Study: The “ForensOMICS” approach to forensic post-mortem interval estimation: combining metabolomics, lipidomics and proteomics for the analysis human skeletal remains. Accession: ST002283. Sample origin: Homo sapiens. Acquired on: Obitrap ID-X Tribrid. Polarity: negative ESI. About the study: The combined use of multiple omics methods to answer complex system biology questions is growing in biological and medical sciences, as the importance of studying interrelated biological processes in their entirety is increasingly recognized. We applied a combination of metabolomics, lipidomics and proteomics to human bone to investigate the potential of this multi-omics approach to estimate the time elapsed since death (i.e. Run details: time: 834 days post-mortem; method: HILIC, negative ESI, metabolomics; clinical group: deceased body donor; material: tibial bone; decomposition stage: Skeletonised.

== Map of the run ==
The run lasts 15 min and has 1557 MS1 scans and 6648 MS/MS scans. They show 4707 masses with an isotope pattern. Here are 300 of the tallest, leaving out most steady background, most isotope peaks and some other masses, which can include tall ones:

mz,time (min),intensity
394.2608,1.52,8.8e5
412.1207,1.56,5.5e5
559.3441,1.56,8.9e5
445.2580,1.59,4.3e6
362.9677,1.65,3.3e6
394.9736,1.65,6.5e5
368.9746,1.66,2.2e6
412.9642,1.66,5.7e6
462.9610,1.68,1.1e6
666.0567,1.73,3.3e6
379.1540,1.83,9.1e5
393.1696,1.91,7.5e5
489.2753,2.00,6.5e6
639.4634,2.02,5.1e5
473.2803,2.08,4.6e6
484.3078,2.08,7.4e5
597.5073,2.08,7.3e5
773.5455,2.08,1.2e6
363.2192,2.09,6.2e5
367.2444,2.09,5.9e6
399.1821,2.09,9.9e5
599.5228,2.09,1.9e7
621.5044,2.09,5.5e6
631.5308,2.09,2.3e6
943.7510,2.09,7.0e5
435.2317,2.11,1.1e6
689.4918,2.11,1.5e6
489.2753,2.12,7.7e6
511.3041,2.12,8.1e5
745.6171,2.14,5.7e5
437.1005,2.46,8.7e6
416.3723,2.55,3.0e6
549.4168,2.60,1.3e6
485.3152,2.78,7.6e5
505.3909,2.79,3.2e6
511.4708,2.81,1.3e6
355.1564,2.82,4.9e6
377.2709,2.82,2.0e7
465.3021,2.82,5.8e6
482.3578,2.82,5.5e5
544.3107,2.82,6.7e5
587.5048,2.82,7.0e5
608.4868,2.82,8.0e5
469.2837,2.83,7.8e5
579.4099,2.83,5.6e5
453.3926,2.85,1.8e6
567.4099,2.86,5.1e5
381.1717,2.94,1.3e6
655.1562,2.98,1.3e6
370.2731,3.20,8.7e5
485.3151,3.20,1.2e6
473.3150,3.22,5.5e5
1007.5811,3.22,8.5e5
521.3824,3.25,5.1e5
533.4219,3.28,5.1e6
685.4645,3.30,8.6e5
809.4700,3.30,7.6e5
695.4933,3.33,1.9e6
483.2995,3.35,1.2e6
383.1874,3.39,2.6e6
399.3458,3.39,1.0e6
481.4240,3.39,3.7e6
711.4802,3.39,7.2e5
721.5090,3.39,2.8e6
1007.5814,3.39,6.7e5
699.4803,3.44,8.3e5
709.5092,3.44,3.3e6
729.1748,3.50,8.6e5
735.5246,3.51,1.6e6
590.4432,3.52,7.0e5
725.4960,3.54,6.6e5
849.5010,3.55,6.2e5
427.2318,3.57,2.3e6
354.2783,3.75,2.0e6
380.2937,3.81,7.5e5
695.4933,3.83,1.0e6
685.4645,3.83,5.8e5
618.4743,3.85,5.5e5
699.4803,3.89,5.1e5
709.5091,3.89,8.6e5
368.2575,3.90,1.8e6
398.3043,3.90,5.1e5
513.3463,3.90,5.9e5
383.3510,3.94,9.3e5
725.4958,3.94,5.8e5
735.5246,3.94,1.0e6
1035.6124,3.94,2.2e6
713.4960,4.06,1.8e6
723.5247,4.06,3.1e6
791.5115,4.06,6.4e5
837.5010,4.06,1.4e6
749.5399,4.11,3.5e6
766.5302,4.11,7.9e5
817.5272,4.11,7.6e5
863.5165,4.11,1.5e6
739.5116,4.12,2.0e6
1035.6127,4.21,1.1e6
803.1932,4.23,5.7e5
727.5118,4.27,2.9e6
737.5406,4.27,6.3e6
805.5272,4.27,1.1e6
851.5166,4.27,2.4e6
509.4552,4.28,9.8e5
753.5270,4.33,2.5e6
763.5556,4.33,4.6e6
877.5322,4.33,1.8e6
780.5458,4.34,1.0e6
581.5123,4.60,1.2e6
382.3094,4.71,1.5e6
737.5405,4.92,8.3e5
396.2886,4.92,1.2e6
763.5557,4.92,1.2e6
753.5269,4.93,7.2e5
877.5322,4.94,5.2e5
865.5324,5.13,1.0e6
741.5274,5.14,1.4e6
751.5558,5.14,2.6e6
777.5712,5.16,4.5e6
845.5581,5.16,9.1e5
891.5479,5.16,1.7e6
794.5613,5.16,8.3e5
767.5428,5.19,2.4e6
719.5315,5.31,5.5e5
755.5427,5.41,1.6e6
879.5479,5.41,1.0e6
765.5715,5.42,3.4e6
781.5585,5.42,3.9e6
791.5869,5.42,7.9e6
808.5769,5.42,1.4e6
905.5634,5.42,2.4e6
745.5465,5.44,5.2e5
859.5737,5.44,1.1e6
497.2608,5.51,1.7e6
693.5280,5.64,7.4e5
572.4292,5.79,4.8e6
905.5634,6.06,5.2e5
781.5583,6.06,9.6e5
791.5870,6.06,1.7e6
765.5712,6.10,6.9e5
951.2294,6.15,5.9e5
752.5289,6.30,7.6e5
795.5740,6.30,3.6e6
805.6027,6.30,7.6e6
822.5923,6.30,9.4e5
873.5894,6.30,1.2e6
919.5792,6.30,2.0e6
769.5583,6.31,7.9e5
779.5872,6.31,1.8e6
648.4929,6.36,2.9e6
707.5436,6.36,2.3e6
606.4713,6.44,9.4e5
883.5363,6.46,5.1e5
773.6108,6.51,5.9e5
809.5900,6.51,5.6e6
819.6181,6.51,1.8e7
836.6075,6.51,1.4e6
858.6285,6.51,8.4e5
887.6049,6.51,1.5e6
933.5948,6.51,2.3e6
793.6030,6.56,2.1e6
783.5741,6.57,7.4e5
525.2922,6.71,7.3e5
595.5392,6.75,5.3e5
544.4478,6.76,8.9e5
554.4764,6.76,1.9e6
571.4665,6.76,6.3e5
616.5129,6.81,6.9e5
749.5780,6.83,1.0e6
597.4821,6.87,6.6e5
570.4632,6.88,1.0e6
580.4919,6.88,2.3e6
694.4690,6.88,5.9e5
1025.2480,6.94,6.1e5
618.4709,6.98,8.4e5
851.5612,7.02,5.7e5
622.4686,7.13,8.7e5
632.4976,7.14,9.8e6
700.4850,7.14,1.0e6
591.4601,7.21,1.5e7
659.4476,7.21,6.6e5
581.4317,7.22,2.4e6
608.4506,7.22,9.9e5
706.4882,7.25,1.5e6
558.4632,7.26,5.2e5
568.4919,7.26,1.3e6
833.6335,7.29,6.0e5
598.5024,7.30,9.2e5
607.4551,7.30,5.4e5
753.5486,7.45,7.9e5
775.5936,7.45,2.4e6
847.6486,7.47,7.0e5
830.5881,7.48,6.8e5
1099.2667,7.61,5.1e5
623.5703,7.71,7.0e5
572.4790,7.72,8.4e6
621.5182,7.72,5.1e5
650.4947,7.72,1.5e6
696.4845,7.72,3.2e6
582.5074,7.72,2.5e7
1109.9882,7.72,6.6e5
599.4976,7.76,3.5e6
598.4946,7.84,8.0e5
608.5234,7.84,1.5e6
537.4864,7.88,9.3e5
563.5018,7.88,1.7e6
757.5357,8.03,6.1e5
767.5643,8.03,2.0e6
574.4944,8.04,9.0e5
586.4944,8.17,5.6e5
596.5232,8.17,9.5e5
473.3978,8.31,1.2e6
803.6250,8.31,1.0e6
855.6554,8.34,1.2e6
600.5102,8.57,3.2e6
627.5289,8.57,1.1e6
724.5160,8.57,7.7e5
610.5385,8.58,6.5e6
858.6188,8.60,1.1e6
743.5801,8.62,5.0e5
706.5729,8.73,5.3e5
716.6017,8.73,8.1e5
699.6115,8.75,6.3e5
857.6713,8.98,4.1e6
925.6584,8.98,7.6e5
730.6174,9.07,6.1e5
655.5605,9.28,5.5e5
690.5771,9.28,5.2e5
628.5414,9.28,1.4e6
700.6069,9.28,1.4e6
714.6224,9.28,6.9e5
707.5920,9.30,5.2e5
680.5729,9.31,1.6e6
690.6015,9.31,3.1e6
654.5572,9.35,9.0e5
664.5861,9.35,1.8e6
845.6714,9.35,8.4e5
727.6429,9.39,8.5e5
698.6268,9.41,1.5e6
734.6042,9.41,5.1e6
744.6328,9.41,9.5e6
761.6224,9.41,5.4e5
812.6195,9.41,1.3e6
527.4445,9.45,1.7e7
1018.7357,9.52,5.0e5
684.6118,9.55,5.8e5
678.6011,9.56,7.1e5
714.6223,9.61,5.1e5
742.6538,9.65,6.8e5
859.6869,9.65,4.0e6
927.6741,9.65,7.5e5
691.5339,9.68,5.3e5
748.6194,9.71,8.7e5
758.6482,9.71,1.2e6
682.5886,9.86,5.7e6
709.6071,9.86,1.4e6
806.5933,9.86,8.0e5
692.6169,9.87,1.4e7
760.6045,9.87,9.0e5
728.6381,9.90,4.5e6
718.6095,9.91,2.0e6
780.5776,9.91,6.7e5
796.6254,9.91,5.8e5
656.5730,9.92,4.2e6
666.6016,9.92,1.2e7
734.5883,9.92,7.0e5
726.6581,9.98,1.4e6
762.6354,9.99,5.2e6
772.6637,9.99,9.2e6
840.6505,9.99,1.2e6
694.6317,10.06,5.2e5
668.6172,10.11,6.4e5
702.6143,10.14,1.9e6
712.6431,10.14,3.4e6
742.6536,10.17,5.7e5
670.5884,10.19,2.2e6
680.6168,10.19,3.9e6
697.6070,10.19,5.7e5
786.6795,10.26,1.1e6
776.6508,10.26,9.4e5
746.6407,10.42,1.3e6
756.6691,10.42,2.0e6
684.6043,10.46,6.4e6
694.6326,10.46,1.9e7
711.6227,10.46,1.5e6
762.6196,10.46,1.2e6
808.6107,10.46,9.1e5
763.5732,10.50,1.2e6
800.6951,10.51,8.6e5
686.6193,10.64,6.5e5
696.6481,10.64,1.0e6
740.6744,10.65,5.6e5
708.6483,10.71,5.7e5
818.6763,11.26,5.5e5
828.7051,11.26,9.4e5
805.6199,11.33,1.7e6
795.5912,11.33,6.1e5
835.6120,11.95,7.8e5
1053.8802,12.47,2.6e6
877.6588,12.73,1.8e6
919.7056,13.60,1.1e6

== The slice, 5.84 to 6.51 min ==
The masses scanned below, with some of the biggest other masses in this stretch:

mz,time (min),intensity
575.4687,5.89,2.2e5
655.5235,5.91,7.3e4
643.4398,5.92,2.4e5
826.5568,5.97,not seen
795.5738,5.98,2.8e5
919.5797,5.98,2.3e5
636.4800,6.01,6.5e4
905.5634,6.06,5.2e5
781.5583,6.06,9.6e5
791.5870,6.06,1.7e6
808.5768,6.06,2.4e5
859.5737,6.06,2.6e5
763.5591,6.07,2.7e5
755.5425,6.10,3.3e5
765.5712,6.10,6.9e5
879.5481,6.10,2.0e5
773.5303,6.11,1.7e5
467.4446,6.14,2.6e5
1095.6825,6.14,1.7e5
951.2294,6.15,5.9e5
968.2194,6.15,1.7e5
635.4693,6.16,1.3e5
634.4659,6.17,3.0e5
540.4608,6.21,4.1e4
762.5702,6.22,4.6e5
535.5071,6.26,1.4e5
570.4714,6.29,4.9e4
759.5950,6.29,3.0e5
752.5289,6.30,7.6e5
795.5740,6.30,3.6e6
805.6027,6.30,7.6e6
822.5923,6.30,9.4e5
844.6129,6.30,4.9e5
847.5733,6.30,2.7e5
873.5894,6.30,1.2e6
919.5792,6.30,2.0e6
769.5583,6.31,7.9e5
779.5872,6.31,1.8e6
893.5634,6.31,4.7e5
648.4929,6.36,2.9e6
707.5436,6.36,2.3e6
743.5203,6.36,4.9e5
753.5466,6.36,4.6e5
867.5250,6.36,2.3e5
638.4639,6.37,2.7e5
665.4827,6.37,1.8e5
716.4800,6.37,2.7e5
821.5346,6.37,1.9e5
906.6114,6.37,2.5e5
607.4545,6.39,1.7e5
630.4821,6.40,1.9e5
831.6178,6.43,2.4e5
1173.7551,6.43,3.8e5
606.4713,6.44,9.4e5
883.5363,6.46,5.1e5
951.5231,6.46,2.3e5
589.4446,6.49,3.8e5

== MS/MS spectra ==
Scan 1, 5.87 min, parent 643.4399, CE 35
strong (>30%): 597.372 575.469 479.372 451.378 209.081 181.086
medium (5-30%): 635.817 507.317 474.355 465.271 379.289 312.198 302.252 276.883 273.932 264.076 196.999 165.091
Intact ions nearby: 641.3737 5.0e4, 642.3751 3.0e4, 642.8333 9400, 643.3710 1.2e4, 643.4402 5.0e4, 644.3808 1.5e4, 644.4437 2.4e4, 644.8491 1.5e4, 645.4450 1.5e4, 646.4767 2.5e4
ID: Best ion formula, uncertain: C35H63O10-.
Peaks:
507.317 C25H47O10-
479.372 C29H51O5-
465.271 C22H41O10-
451.378 C28H51O4-
209.081 C11H13O4-
181.086 C10H13O3-
165.091 C10H13O2-

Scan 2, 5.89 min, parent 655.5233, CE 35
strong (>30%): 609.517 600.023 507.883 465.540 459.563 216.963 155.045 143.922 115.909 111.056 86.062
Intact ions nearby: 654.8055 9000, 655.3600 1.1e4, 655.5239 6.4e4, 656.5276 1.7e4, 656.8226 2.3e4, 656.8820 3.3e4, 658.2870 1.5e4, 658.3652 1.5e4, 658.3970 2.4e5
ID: Likely inorganic or metal-containing ion.

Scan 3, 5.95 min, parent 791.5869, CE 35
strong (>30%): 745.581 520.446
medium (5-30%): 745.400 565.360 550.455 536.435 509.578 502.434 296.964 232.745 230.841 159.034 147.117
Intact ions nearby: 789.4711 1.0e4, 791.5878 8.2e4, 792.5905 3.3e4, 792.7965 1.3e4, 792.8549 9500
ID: Best ion formula, uncertain: C42H84N2O9P-. This scan alone may not settle the call.
Peaks:
745.581 C41H82N2O7P- (CH2O2 lost)
565.360 C27H54N2O8P-
520.446 C29H63NO4P-
509.578 C34H73N2-
147.117 C11H15-

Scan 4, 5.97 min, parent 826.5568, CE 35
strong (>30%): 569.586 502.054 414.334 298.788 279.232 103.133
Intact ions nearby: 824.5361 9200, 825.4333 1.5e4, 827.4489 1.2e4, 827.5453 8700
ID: Tentatively the lipid PC 36:4 (C44H80NO8P, [M+HCOO]-).
Peaks:
569.586 C37H77O3-
414.334 C27H44NO2-
279.232 C18H31O2-

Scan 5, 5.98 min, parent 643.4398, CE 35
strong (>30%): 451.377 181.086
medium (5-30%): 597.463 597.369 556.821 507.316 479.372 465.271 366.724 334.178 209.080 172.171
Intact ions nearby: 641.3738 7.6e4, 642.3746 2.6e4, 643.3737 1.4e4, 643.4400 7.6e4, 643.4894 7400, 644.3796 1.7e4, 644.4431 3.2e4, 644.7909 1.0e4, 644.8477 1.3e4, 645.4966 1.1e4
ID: Best ion formula, uncertain: C35H63O10-.
Peaks:
507.316 C25H47O10-
479.372 C29H51O5-
465.271 C22H41O10-
451.377 C28H51O4-
209.080 C11H13O4-
181.086 C10H13O3-

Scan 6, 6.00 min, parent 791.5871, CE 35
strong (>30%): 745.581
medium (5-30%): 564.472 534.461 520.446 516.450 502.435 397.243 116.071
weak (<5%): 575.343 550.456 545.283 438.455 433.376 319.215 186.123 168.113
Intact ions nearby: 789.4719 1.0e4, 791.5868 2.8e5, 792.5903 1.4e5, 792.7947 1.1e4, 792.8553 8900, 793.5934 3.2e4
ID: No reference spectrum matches. No formula scored well. Mass differences fit CH2O2 to 745.581.

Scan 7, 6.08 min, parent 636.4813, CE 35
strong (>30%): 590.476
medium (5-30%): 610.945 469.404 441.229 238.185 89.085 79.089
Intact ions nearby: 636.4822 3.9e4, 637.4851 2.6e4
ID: Best ion formula, uncertain: C37H64NO7-. What was isolated is the M+2 isotope of that ion.

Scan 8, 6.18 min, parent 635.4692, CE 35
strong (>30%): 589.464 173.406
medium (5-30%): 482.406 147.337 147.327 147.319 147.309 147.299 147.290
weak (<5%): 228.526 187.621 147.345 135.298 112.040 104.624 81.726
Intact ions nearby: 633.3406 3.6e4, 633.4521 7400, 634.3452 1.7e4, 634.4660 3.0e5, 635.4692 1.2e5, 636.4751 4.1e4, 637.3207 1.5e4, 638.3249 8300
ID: Composition C37H64NO7-; not identified further. What was isolated is the M+1 isotope of that ion.

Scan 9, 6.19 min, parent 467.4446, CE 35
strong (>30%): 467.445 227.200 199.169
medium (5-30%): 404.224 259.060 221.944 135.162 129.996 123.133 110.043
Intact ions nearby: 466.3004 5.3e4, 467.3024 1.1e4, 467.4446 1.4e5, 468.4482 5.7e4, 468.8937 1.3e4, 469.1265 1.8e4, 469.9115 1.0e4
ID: Likely formula C30H60O3 ([M-H]-, ion C30H59O3-). This scan alone may not settle the call.
Peaks:
467.445 precursor
227.200 C14H27O2-
199.169 C12H23O2-

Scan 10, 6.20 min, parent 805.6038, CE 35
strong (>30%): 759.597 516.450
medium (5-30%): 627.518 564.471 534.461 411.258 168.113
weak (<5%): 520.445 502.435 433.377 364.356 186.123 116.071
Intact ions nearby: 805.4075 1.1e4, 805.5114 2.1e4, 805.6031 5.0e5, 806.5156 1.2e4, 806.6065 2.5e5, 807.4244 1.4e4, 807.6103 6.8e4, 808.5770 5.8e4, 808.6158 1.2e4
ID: Best ion formula, uncertain: C45H81N4O8-.
Peaks:
759.597 C44H79N4O6- (CH2O2 lost)
516.450 C32H58N3O2-
411.258 C20H35N4O5-
168.113 C8H14N3O-

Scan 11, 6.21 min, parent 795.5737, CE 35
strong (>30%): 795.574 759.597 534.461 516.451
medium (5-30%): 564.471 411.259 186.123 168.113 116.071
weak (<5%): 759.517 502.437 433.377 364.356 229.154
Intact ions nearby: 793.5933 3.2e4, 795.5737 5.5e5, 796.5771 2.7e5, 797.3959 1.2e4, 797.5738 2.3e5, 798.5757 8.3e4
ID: Comes out with scan 10, and together they fit one molecule, C44H80N4O6, as [M+HCOO]- there and [M+Cl]- here. Without that clue: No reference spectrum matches. No formula scored well. Mass differences fit HCl to 759.597.

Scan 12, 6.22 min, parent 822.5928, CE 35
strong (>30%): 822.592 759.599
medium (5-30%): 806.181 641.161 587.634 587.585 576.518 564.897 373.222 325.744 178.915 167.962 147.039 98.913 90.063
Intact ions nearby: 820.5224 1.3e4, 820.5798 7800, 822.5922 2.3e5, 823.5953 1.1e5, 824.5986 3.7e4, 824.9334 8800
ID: Comes out with scan 10, and the two masses fit one molecule, C44H80N4O6, as [M+HCOO]- there and [M+NO3]- here. Without that clue: Best ion formula, uncertain: C43H84NO13-. Another ion of the same compound would help confirm this.

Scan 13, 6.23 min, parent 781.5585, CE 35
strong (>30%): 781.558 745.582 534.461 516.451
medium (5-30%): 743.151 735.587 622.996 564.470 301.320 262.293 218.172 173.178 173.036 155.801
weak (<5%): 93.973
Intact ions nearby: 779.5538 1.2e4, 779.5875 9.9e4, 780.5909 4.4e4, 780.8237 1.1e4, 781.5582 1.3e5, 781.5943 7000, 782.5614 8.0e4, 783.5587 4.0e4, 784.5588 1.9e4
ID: This mass peaks at the same time as that of scan 3, and together they fit one molecule, C41H83N2O7P, as [M+HCOO]- there and [M+Cl]- here. Without that clue: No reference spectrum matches. No formula scored well. Mass differences fit HCl to 745.582.

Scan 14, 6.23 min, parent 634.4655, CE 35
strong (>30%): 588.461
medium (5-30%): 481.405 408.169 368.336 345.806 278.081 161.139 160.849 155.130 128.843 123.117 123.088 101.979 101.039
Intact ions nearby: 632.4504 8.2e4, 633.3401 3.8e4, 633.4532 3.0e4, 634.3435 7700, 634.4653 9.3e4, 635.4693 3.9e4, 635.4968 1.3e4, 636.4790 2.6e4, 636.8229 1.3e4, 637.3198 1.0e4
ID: Composition C37H64NO7-; not identified further. This scan alone may not settle the call.
Peaks:
588.461 C36H62NO5- (CH2O2 lost)
481.405 C33H53O2-
123.117 C9H15-
101.039 C8H5-

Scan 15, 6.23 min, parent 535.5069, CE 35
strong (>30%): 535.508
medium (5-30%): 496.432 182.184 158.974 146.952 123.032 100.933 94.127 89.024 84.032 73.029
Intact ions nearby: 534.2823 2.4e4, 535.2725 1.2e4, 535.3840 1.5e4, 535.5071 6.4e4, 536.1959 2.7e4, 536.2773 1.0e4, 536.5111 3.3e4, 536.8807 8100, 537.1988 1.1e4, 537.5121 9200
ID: Best ion formula, uncertain: C35H67O3-. Another ion of the same compound would help confirm this.

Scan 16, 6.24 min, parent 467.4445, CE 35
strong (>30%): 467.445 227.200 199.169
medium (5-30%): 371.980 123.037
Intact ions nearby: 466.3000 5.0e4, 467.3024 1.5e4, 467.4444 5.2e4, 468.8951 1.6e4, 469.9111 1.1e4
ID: Likely formula C30H60O3 ([M-H]-, ion C30H59O3-). Class: Fatty Acyls. This scan alone may not settle the call.
Peaks:
467.445 precursor
227.200 C14H27O2-
199.169 C12H23O2-

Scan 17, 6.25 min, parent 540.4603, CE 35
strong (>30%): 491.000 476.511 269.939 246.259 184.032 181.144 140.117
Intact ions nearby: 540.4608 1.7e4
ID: Composition C32H62NO5-; not identified further. This scan alone may not settle the call. Much of the strong signal is not assigned to this ion.

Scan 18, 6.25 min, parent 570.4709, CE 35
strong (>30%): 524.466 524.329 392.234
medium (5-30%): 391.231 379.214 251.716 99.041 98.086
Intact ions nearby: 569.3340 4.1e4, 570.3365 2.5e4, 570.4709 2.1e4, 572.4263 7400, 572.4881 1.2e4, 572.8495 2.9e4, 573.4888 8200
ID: Best ion formula, uncertain: C33H64NO6-. Much of the strong signal is not assigned to this ion. The spectrum may be mixed.

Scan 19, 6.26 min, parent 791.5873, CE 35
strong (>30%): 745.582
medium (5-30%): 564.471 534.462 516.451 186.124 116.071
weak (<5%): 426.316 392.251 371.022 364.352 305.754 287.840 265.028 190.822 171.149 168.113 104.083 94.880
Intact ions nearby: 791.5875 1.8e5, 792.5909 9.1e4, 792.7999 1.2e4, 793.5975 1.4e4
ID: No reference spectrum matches. No formula scored well. Mass differences fit CH2O2 to 745.582.

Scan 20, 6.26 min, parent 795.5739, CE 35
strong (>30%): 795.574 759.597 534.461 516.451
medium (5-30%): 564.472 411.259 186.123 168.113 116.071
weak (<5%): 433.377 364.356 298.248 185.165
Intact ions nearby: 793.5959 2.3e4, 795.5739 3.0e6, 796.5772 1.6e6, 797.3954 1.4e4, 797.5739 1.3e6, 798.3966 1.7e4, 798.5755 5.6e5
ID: Comes out with scan 10, and together they fit one molecule, C44H80N4O6, as [M+HCOO]- there and [M+Cl]- here. From this scan alone: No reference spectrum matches. No formula scored well. Mass differences fit HCl to 759.597.

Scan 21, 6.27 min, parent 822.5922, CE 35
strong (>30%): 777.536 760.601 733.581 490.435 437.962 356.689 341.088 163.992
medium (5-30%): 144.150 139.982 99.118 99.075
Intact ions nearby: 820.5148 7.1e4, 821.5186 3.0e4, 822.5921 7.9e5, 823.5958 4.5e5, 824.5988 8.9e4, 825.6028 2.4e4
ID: Comes out with scan 10, and together they fit one molecule, C44H80N4O6, as [M+HCOO]- there and [M+NO3]- here. From this scan alone: Best ion formula, uncertain: C43H84NO13-. Another ion of the same compound would help confirm this.
Peaks:
777.536 C41H77O13- (C2H7N lost)
733.581 C41H81O10- (C2H3NO3 lost)
341.088 C15H17O9-
99.118 C7H15-

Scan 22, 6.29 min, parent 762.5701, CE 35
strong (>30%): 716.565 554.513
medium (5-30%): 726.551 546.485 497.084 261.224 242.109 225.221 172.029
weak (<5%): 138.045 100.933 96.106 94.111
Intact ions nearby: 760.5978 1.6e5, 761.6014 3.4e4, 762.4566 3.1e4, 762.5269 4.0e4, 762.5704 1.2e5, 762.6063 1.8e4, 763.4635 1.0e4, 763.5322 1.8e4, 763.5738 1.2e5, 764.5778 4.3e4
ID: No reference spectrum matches. No formula scored well. Mass differences fit 2 H2O to 726.551, CH2O2 to 716.565.

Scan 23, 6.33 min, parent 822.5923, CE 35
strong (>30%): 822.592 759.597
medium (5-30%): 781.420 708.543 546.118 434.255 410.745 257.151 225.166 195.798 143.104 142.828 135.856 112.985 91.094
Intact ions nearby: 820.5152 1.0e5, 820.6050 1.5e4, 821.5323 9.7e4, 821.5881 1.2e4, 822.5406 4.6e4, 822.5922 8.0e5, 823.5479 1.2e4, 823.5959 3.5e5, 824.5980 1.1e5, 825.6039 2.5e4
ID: Comes out with scan 10, and the two masses fit one molecule, C44H80N4O6, as [M+HCOO]- there and [M+NO3]- here. Without that clue: Best ion formula, uncertain: C43H84NO13-. Another ion of the same compound would help confirm this.

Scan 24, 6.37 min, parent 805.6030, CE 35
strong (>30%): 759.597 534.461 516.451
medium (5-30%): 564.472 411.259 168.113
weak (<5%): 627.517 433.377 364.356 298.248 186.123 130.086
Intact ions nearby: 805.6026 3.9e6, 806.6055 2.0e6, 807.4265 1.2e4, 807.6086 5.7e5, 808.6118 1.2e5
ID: Best ion formula, uncertain: C45H81N4O8-.
Peaks:
759.597 C44H79N4O6- (CH2O2 lost)
516.451 C32H58N3O2-
411.259 C20H35N4O5-
186.123 C8H16N3O2-
168.113 C8H14N3O-
130.086 C6H12NO2-

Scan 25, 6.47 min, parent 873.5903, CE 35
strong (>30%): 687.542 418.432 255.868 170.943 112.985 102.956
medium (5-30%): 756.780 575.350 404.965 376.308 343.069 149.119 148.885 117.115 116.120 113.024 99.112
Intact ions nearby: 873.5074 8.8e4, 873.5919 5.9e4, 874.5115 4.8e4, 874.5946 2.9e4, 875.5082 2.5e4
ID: This mass peaks at the same time as that of scan 10, and the two masses fit one molecule, C44H80N4O6, as [M+HCOO]- there and [M+HCOO+HCOONa]- here. Going by this scan only: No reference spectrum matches. No formula scored well. The spectrum may be mixed.

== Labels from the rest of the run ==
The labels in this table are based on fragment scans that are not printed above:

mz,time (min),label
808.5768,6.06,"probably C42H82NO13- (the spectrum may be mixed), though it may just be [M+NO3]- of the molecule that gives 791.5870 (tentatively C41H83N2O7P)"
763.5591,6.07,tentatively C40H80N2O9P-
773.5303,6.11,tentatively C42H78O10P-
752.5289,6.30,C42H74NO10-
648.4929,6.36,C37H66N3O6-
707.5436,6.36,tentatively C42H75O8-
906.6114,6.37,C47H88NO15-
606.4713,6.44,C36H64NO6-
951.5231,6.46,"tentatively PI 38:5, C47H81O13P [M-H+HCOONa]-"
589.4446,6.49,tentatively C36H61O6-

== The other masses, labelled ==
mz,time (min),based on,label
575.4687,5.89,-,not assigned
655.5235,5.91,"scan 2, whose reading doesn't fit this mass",not assigned
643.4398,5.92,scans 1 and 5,tentatively C35H63O10-
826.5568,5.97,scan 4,"tentatively PC 36:4, C44H80NO8P [M+HCOO]- (not in the survey scan, so doubtful)"
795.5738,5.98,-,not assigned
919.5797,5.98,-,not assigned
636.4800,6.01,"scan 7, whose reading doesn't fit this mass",not assigned
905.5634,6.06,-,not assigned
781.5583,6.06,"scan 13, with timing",probably [M+Cl]- of the molecule that gives 791.5870 (tentatively C41H83N2O7P)
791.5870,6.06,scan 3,"tentatively C42H84N2O9P-, which with 781.5583 and 859.5737 fits [M+HCOO]- of C41H83N2O7P"
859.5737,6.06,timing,probably [M+HCOO+HCOONa]- of the molecule that gives 791.5870 (tentatively C41H83N2O7P)
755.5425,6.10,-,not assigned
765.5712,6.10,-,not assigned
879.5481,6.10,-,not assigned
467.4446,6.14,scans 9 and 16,probably C30H60O3 [M-H]-
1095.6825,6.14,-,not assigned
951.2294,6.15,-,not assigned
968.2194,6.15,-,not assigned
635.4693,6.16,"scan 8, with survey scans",probably an isotope peak of 634.4659
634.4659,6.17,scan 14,probably C37H64NO7-
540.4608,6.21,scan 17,probably C32H62NO5- (the spectrum may be mixed)
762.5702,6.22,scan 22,not assigned
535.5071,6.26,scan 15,tentatively C35H67O3-
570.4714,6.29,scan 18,tentatively C33H64NO6- (the spectrum may be mixed)
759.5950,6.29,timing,probably [M-H]- of the molecule that gives 805.6027 (tentatively C44H80N4O6)
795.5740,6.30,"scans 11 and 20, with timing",probably [M+Cl]- of the molecule that gives 805.6027 (tentatively C44H80N4O6)
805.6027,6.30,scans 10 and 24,"tentatively C45H81N4O8-, which with 759.5950, 795.5740 and 873.5894 fits [M+HCOO]- of C44H80N4O6"
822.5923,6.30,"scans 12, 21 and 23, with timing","tentatively C43H84NO13-, though it may just be [M+NO3]- of the molecule that gives 805.6027 (tentatively C44H80N4O6)"
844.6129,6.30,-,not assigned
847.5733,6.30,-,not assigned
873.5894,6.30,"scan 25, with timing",probably [M+HCOO+HCOONa]- of the molecule that gives 805.6027 (tentatively C44H80N4O6)
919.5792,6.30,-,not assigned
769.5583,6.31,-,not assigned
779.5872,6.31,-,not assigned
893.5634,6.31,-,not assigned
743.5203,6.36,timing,probably [M+Cl]- of the molecule that gives 707.5436 (tentatively C42H76O8)
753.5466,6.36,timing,probably [M+HCOO]- of the molecule that gives 707.5436 (tentatively C42H76O8)
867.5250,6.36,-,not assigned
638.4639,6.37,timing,probably [M+Cl]- of the molecule that gives 648.4929 (C36H65N3O4)
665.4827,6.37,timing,probably [M+NO3]- of the molecule that gives 648.4929 (C36H65N3O4)
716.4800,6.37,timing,probably [M+HCOO+HCOONa]- of the molecule that gives 648.4929 (C36H65N3O4)
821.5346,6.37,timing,probably [M+CF3COO]- of the molecule that gives 707.5436 (tentatively C42H76O8)
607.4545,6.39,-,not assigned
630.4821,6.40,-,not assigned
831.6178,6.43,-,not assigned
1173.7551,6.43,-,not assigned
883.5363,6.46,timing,probably [M-H]- of the molecule that gives 951.5231 (tentatively PI 38:5)

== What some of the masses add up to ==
- At 6.06 min, 3 masses probably come from one molecule, C41H83N2O7P: 791.5870 [M+HCOO]-, 781.5583 [M+Cl]- and 859.5737 [M+HCOO+HCOONa]-.
- At 6.30 min, 4 masses probably come from one molecule, C44H80N4O6: 805.6027 [M+HCOO]-, 759.5950 [M-H]-, 795.5740 [M+Cl]- and 873.5894 [M+HCOO+HCOONa]-.
- At 6.36 min, 4 masses probably come from one molecule, C36H65N3O4: 648.4929 [M+HCOO]-, 638.4639 [M+Cl]-, 665.4827 [M+NO3]- and 716.4800 [M+HCOO+HCOONa]-.
- At 6.36 min, 4 masses probably come from one molecule, C42H76O8: 707.5436 [M-H]-, 753.5466 [M+HCOO]-, 743.5203 [M+Cl]- and 821.5346 [M+CF3COO]-.
- At 6.46 min, 2 masses probably come from one molecule, tentatively PI 38:5 (C47H81O13P): 951.5231 [M-H+HCOONa]- and 883.5363 [M-H]-.